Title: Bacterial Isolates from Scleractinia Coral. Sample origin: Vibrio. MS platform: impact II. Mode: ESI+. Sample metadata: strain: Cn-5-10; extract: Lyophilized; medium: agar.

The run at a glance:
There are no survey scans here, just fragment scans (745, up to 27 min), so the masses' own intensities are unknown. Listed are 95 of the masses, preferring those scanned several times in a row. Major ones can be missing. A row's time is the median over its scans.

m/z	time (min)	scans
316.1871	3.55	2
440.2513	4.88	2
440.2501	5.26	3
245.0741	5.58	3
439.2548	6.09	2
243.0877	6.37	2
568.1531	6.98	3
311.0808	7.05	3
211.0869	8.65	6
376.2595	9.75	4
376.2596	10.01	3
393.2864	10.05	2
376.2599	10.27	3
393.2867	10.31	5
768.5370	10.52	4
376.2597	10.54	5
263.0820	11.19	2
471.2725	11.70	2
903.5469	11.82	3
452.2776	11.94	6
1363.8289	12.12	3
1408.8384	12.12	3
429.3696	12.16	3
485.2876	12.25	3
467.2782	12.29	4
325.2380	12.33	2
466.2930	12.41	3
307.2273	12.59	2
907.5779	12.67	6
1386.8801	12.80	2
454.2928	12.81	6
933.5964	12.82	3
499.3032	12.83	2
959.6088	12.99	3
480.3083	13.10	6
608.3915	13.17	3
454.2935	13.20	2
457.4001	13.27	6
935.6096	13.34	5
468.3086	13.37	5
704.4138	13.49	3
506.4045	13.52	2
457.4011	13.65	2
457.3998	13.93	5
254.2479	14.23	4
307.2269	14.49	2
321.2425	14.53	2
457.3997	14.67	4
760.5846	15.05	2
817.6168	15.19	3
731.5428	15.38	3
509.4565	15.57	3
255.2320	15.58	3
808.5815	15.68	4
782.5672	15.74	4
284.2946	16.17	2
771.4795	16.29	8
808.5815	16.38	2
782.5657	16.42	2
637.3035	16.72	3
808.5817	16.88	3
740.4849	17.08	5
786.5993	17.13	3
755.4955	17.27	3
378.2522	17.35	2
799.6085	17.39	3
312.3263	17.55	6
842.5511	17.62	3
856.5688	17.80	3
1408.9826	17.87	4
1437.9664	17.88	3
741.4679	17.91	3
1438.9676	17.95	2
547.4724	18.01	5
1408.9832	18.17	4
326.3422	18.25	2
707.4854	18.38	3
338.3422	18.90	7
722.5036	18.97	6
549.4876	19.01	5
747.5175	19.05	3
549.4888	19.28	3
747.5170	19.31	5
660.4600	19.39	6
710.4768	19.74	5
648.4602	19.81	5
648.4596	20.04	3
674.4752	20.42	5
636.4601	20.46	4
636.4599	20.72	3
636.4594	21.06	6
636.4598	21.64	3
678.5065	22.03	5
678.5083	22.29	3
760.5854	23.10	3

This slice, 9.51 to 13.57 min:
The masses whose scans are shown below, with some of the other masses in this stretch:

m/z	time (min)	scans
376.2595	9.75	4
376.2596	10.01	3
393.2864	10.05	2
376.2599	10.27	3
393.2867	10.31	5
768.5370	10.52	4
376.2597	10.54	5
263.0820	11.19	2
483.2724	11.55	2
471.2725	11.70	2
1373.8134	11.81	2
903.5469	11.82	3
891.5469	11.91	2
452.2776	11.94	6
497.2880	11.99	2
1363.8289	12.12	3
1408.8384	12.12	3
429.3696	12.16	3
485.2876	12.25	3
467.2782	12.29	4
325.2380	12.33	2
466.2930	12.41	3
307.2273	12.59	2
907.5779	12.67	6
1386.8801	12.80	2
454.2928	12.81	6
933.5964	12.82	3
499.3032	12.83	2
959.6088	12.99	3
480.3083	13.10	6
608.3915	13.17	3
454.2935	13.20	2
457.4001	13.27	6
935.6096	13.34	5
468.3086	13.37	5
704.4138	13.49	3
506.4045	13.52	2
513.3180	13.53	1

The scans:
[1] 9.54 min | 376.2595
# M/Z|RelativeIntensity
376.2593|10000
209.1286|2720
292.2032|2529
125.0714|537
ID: [M+H]+ of C21H33N3O3; best candidate, uncertain: CC(C)(C)C(=O)Nc1cc(NC(=O)C(C)(C)C)cc(NC(=O)C(C)(C)C)c1. Confidence 0.66.
Ranked candidates for C21H33N3O3 [M+H]+:
- CC(C)(C)C(=O)Nc1cc(NC(=O)C(C)(C)C)cc(NC(=O)C(C)(C)C)c1 0.66
- something else 0.34
Peaks:
- 376.2593: precursor
- 209.1286: C11H17N2O2+ (loss of C10H17NO)
- 125.0714: C6H9N2O+

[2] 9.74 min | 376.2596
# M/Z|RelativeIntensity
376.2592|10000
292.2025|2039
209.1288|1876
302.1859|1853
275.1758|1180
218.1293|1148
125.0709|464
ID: [M+H]+ of C21H33N3O3; best candidate, uncertain: CC(C)(C)C(=O)Nc1cc(NC(=O)C(C)(C)C)cc(NC(=O)C(C)(C)C)c1. Confidence 0.68. Likely class: Benzene and substituted derivatives.
Ranked candidates for C21H33N3O3 [M+H]+:
- CC(C)(C)C(=O)Nc1cc(NC(=O)C(C)(C)C)cc(NC(=O)C(C)(C)C)c1 0.68
- something else 0.32
Peaks:
- 376.2592: precursor
- 302.1859: C17H24N3O2+ (loss of C4H10O)
- 292.2025: C16H26N3O2+ (loss of C5H8O)
- 275.1758: C16H23N2O2+ (loss of C5H11NO)
- 218.1293: C12H16N3O+ (loss of C9H18O2)
- 209.1288: C11H17N2O2+ (loss of C10H17NO)
- 125.0709: C6H9N2O+

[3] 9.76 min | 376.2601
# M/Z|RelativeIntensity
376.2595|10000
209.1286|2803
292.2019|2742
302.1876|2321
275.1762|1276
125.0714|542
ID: Tentatively CC(C)(C)C(=O)Nc1cc(NC(=O)C(C)(C)C)cc(NC(=O)C(C)(C)C)c1 or a related isomer (C21H33N3O3, [M+H]+). Confidence 0.52. Likely class: Benzene and substituted derivatives.
Ranked candidates for C21H33N3O3 [M+H]+:
- CC(C)(C)C(=O)Nc1cc(NC(=O)C(C)(C)C)cc(NC(=O)C(C)(C)C)c1 0.42
- something else 0.58
Peaks:
- 376.2595: precursor
- 292.2019: C16H26N3O2+ (loss of C5H8O)
- 275.1762: C16H23N2O2+ (loss of C5H11NO)
- 209.1286: C11H17N2O2+ (loss of C10H17NO)
- 125.0714: C6H9N2O+

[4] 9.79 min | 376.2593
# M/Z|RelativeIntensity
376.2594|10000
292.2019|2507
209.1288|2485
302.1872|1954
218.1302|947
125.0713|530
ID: Tentatively CC(C)(C)C(=O)Nc1cc(NC(=O)C(C)(C)C)cc(NC(=O)C(C)(C)C)c1 or a related isomer (C21H33N3O3, [M+H]+). Confidence 0.52. Likely class: Benzene and substituted derivatives.
Ranked candidates for C21H33N3O3 [M+H]+:
- CC(C)(C)C(=O)Nc1cc(NC(=O)C(C)(C)C)cc(NC(=O)C(C)(C)C)c1 0.42
- something else 0.58
Peaks:
- 376.2594: precursor
- 302.1872: C17H24N3O2+ (loss of C4H10O)
- 292.2019: C16H26N3O2+ (loss of C5H8O)
- 218.1302: C14H18O2+•
- 209.1288: C11H17N2O2+ (loss of C10H17NO)
- 125.0713: C6H9N2O+

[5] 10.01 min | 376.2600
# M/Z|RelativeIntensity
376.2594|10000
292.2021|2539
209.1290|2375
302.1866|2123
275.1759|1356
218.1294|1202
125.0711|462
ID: [M+H]+ of C21H33N3O3; best candidate, uncertain: CC(C)(C)C(=O)Nc1cc(NC(=O)C(C)(C)C)cc(NC(=O)C(C)(C)C)c1. Confidence 0.68. Likely class: Benzene and substituted derivatives.
Ranked candidates for C21H33N3O3 [M+H]+:
- CC(C)(C)C(=O)Nc1cc(NC(=O)C(C)(C)C)cc(NC(=O)C(C)(C)C)c1 0.68
- something else 0.32
Peaks:
- 376.2594: precursor
- 302.1866: C17H24N3O2+ (loss of C4H10O)
- 292.2021: C16H26N3O2+ (loss of C5H8O)
- 275.1759: C16H23N2O2+ (loss of C5H11NO)
- 218.1294: C12H16N3O+ (loss of C9H18O2)
- 209.1290: C11H17N2O2+ (loss of C10H17NO)
- 125.0711: C6H9N2O+

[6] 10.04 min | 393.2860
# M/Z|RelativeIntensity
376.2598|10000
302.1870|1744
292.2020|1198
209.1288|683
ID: Comes out with scan 5, and together they fit one molecule, C21H33N3O3, as [M+H]+ there and [M+NH4]+ here. [M+NH4]+ of C21H33N3O3; best candidate, uncertain: CC(C)(C)C(=O)Nc1cc(NC(=O)C(C)(C)C)cc(NC(=O)C(C)(C)C)c1. Confidence 0.65. Likely class: Benzene and substituted derivatives.
Ranked candidates for C21H33N3O3 [M+NH4]+:
- CC(C)(C)C(=O)Nc1cc(NC(=O)C(C)(C)C)cc(NC(=O)C(C)(C)C)c1 0.65
- N-[3,5-bis(2-methylbutanoylamino)phenyl]-2-methylbutanamide, CCC(C)C(=O)Nc1cc(NC(=O)C(C)CC)cc(NC(=O)C(C)CC)c1 0.05
- something else 0.30
Peaks:
- 376.2598: C21H34N3O3+ (loss of NH3)
- 302.1870: C19H26O3+•
- 292.2020: C16H26N3O2+ (loss of C5H11NO)
- 209.1288: C11H17N2O2+ (loss of C10H20N2O)

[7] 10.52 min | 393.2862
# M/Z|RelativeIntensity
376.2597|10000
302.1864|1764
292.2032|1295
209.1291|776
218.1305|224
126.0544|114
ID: Ion formula C21H37N4O3+; adduct and structure open. Confidence 0.97. Likely class: Benzene and substituted derivatives.
Peaks:
- 376.2597: C21H34N3O3+ (loss of NH3)
- 209.1291: C11H17N2O2+ (loss of C10H20N2O)

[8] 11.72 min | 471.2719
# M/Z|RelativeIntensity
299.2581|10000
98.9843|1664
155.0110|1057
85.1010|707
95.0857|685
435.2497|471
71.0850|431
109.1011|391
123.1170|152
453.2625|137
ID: [M+H]+ of LPG 15:0, C21H43O9P. Confidence 0.92.
Peaks:
- 435.2497: C21H40O7P+ (loss of 2 H2O)
- 299.2581: C18H35O3+ (loss of C3H9O6P)
- 155.0110: C3H8O5P+
- 98.9843: H4O4P+
- 95.0857: C7H11+
- 85.1010: C6H13+
- 71.0850: C5H11+

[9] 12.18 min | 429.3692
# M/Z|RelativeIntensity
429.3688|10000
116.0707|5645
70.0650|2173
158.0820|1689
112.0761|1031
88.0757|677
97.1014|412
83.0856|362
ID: Tentative composition C24H49N2O4+. Confidence 0.70. Likely class: Carboxylic acids and derivatives.
Peaks:
- 429.3688: precursor
- 158.0820: C7H12NO3+
- 116.0707: C5H10NO2+
- 112.0761: C6H10NO+
- 97.1014: C7H13+
- 88.0757: C4H10NO+
- 83.0856: C6H11+
- 70.0650: C4H8N+

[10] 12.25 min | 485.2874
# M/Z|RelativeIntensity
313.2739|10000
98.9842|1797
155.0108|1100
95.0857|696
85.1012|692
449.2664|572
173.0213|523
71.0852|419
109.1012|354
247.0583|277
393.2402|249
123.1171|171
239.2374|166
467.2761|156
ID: C22H45O9P, [M+H]+: LPG 16:0 or an isomer (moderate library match). (lysophosphatidylglycerol).
Peaks:
- 449.2664: C22H42O7P+ (loss of 2 H2O)
- 393.2402: C19H38O6P+ (loss of C3H8O3)
- 313.2739: C19H37O3+ (loss of C3H9O6P)
- 247.0583: C6H16O8P+
- 239.2374: C16H31O+
- 173.0213: C3H10O6P+
- 155.0108: C3H8O5P+
- 109.1012: C8H13+

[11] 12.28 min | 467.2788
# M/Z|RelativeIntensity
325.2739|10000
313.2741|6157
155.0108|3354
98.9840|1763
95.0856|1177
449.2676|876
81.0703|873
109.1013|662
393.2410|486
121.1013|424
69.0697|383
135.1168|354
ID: Elutes with scan 10, and the two masses fit one molecule, C22H45O9P, as [M+H]+ there and [M+H-H2O]+ here. So this ion is probably C22H44O8P+.
Peaks:
- 449.2676: C22H42O7P+ (loss of H2O)
- 393.2410: C19H38O6P+ (loss of C3H6O2)
- 325.2739: C20H37O3+ (loss of C2H7O5P)
- 313.2741: C19H37O3+ (loss of C3H7O5P)
- 155.0108: C3H8O5P+
- 121.1013: C9H13+
- 109.1013: C8H13+
- 98.9840: H4O4P+
- 95.0856: C7H11+
- 81.0703: C6H9+

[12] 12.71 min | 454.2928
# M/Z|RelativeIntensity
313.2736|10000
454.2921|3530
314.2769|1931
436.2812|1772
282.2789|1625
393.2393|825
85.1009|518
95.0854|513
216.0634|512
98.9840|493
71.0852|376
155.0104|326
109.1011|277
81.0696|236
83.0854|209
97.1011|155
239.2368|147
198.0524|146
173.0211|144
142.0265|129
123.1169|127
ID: [M+H]+ of LPE 16:0, C21H44NO7P (rule-based lipid annotation).
Peaks:
- 454.2921: precursor
- 436.2812: C21H43NO6P+ (loss of H2O)
- 393.2393: C19H38O6P+ (loss of C2H7NO)
- 313.2736: C19H37O3+ (loss of C2H8NO4P)
- 282.2789: C18H36NO+ (loss of C3H9O6P)
- 216.0634: C5H15NO6P+
- 98.9840: H4O4P+
- 95.0854: C7H11+
- 85.1009: C6H13+

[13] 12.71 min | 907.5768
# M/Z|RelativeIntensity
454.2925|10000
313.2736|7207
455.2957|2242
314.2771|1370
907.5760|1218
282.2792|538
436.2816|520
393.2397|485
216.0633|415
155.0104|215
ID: Ion formula C42H89N2O14P2+; adduct and structure open. Confidence 1.00. Likely class: Glycerophospholipids.
Peaks:
- 907.5760: precursor
- 454.2925: C21H45NO7P+
- 436.2816: C21H43NO6P+
- 313.2736: C19H37O3+
- 282.2792: C18H36NO+
- 216.0633: C5H15NO6P+

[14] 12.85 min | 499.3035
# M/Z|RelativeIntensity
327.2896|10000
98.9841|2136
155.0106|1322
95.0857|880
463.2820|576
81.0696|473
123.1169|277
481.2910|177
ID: A weak lead: LPG 17:0, C23H47O9P, [M+H]+. Confidence 0.94.
Peaks:
- 463.2820: C23H44O7P+ (loss of 2 H2O)
- 327.2896: C20H39O3+ (loss of C3H9O6P)
- 155.0106: C3H8O5P+
- 98.9841: H4O4P+
- 95.0857: C7H11+
- 81.0696: C6H9+

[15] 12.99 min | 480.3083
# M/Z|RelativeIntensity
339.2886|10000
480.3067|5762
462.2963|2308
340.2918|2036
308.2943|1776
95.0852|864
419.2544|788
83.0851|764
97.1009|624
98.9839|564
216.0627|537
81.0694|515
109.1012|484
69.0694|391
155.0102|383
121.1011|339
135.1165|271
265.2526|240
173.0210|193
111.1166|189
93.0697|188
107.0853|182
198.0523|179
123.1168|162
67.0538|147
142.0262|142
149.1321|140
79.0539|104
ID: [M+H]+ of LPE 18:1, C23H46NO7P (rule-based lipid annotation). The chain is known only by its carbons and double bonds.
Peaks:
- 480.3067: precursor
- 462.2963: C23H45NO6P+ (loss of H2O)
- 419.2544: C21H40O6P+ (loss of C2H7NO)
- 339.2886: C21H39O3+ (loss of C2H8NO4P)
- 308.2943: C20H38NO+ (loss of C3H9O6P)
- 216.0627: C5H15NO6P+
- 109.1012: C8H13+
- 98.9839: H4O4P+
- 97.1009: C7H13+
- 95.0852: C7H11+
- 83.0851: C6H11+
- 81.0694: C6H9+

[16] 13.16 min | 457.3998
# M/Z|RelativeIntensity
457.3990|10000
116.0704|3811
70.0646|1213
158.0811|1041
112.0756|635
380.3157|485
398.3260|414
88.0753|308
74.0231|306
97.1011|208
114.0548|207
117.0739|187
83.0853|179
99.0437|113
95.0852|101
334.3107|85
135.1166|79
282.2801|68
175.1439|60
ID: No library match. Candidate ion formulas, none certain: C26H53N2O4+, score 0.78. If right, neutral C26H52N2O4, [M+H]+. If C26H53N2O4+: fragment formulas: 398.3260 C23H44NO4+, 380.3157 C23H42NO3+, 158.0811 C7H12NO3+, 116.0704 C5H10NO2+, 114.0548 C5H8NO2+, 112.0756 C6H10NO+, 97.1011 C7H13+, 88.0753 C4H10NO+, 83.0853 C6H11+, 74.0231 C2H4NO2+, 70.0646 C4H8N+. Precursor loses C3H9N to 398.3260.

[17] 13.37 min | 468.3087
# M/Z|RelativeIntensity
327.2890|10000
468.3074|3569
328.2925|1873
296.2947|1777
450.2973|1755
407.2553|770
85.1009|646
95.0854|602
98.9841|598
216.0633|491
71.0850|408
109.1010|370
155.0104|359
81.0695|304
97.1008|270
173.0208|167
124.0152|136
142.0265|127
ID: Fragments are those of a lysophosphatidylethanolamine. Mass fits LPE 17:0, C22H46NO7P, as [M+H]+.
Peaks:
- 468.3074: precursor
- 450.2973: C22H45NO6P+ (loss of H2O)
- 407.2553: C20H40O6P+ (loss of C2H7NO)
- 327.2890: C20H39O3+ (loss of C2H8NO4P)
- 296.2947: C19H38NO+ (loss of C3H9O6P)
- 216.0633: C5H15NO6P+
- 98.9841: H4O4P+
- 95.0854: C7H11+
- 85.1009: C6H13+
- 71.0850: C5H11+

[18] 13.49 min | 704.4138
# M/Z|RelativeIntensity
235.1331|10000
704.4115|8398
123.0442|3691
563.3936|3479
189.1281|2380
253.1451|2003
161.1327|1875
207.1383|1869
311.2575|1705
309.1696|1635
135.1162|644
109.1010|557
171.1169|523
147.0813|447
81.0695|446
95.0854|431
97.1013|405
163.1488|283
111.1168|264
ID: Tentative composition C35H63NO11P+. Confidence 0.81. Likely class: Glycerophospholipids.
Peaks:
- 704.4115: precursor
- 563.3936: C33H55O7+ (loss of C2H8NO4P)
- 311.2575: C19H35O3+
- 309.1696: C17H25O5+
- 235.1331: C14H19O3+
- 207.1383: C13H19O2+
- 189.1281: C13H17O+
- 171.1169: C13H15+
- 161.1327: C12H17+
- 147.0813: C10H11O+
- 135.1162: C10H15+
- 123.0442: C7H7O2+
- 109.1010: C8H13+
- 97.1013: C7H13+
- 95.0854: C7H11+
- 81.0695: C6H9+

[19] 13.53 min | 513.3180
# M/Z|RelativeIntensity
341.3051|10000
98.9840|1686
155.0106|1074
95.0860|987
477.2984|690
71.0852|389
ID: A weak lead: LPG 18:0, C24H49O9P, [M+H]+. Confidence 0.69.
Peaks:
- 477.2984: C24H46O7P+ (loss of 2 H2O)
- 341.3051: C21H41O3+ (loss of C3H9O6P)
- 155.0106: C3H8O5P+
- 98.9840: H4O4P+
- 95.0860: C7H11+

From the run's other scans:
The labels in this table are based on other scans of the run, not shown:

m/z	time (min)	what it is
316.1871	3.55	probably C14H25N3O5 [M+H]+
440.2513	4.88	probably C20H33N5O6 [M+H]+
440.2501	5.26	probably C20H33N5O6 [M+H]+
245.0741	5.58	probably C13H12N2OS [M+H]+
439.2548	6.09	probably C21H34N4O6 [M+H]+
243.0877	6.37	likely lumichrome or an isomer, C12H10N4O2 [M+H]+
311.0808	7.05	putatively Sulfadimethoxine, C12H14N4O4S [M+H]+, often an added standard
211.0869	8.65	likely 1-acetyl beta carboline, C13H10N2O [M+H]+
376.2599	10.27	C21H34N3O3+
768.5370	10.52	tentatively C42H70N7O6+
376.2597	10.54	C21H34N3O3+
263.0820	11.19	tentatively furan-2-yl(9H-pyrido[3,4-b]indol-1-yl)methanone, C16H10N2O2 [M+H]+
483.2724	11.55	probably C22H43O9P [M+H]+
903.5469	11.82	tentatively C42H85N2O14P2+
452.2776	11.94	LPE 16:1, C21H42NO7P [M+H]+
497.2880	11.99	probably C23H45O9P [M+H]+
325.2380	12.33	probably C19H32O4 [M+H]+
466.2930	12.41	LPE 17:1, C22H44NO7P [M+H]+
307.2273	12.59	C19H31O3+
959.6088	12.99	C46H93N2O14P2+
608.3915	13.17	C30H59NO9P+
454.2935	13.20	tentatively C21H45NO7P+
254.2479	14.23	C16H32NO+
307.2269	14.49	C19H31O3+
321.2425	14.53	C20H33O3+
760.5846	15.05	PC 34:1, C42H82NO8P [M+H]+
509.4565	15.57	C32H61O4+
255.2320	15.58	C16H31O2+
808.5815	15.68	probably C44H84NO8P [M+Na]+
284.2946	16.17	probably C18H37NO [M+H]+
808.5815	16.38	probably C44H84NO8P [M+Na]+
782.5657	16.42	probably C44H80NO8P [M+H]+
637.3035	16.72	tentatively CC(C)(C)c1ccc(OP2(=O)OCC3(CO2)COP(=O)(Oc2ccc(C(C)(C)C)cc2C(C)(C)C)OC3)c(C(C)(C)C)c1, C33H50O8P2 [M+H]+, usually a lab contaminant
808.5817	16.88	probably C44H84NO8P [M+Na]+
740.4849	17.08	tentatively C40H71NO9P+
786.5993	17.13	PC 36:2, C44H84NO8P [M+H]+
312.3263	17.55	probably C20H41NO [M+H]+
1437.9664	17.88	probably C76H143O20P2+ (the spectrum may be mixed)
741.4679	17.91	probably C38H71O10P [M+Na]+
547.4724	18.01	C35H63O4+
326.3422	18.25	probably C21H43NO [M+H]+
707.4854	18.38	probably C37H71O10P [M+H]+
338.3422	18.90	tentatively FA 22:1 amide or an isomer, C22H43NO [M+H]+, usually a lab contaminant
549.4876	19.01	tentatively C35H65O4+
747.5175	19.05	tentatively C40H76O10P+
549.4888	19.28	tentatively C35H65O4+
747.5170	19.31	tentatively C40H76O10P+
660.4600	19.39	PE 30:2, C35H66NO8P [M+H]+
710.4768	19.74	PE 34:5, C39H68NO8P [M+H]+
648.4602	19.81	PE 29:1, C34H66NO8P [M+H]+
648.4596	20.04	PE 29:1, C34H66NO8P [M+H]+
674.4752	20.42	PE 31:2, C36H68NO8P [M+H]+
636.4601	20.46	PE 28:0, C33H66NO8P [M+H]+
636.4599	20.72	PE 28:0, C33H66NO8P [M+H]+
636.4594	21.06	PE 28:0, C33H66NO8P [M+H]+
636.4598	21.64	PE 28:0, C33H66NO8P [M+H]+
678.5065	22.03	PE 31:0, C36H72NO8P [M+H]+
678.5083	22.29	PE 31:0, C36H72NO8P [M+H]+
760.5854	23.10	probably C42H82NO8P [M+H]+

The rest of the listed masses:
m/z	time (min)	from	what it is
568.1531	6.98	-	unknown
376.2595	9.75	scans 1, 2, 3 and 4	tentatively CC(C)(C)C(=O)Nc1cc(NC(=O)C(C)(C)C)cc(NC(=O)C(C)(C)C)c1, C21H33N3O3 [M+H]+, usually a lab contaminant
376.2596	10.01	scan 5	tentatively CC(C)(C)C(=O)Nc1cc(NC(=O)C(C)(C)C)cc(NC(=O)C(C)(C)C)c1, C21H33N3O3 [M+H]+, usually a lab contaminant
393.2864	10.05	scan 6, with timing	probably [M+NH4]+ of the molecule that gives 376.2596 (C21H33N3O3), usually a lab contaminant
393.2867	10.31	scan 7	C21H37N4O3+
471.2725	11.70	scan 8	LPG 15:0, C21H43O9P [M+H]+
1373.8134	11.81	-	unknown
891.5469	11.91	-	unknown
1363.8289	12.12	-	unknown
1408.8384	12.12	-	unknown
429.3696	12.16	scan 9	tentatively C24H49N2O4+
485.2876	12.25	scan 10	tentatively LPG 16:0 or an isomer, C22H45O9P [M+H]+
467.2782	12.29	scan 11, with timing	probably [M+H-H2O]+ of the molecule that gives 485.2876 (tentatively LPG 16:0 or an isomer)
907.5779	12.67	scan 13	C42H89N2O14P2+
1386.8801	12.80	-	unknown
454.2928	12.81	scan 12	LPE 16:0, C21H44NO7P [M+H]+
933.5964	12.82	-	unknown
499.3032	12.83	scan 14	tentatively LPG 17:0, C23H47O9P [M+H]+
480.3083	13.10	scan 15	LPE 18:1, C23H46NO7P [M+H]+
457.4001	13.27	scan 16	unknown
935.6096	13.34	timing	probably [2M+H]+ of the molecule that gives 468.3086 (LPE 17:0)
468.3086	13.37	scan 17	LPE 17:0, C22H46NO7P [M+H]+
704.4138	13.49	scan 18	tentatively C35H63NO11P+
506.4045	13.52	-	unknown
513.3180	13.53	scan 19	tentatively LPG 18:0, C24H49O9P [M+H]+
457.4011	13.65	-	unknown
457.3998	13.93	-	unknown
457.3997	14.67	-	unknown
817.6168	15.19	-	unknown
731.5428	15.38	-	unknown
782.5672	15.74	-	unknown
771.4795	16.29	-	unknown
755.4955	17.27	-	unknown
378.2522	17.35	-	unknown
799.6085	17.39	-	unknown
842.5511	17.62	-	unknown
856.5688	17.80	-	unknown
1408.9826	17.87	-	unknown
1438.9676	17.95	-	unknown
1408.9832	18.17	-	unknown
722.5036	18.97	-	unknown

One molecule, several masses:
- At 10.01 min, 2 masses probably come from one molecule, tentatively CC(C)(C)C(=O)Nc1cc(NC(=O)C(C)(C)C)cc(NC(=O)C(C)(C)C)c1 (C21H33N3O3), usually a lab contaminant: 376.2596 [M+H]+ and 393.2864 [M+NH4]+.
- At 12.25 min, 2 masses probably come from one molecule, tentatively LPG 16:0 or an isomer (C22H45O9P): 485.2876 [M+H]+ and 467.2782 [M+H-H2O]+.
- At 13.37 min, 2 masses probably come from one molecule, LPE 17:0 (C22H46NO7P): 468.3086 [M+H]+ and 935.6096 [2M+H]+.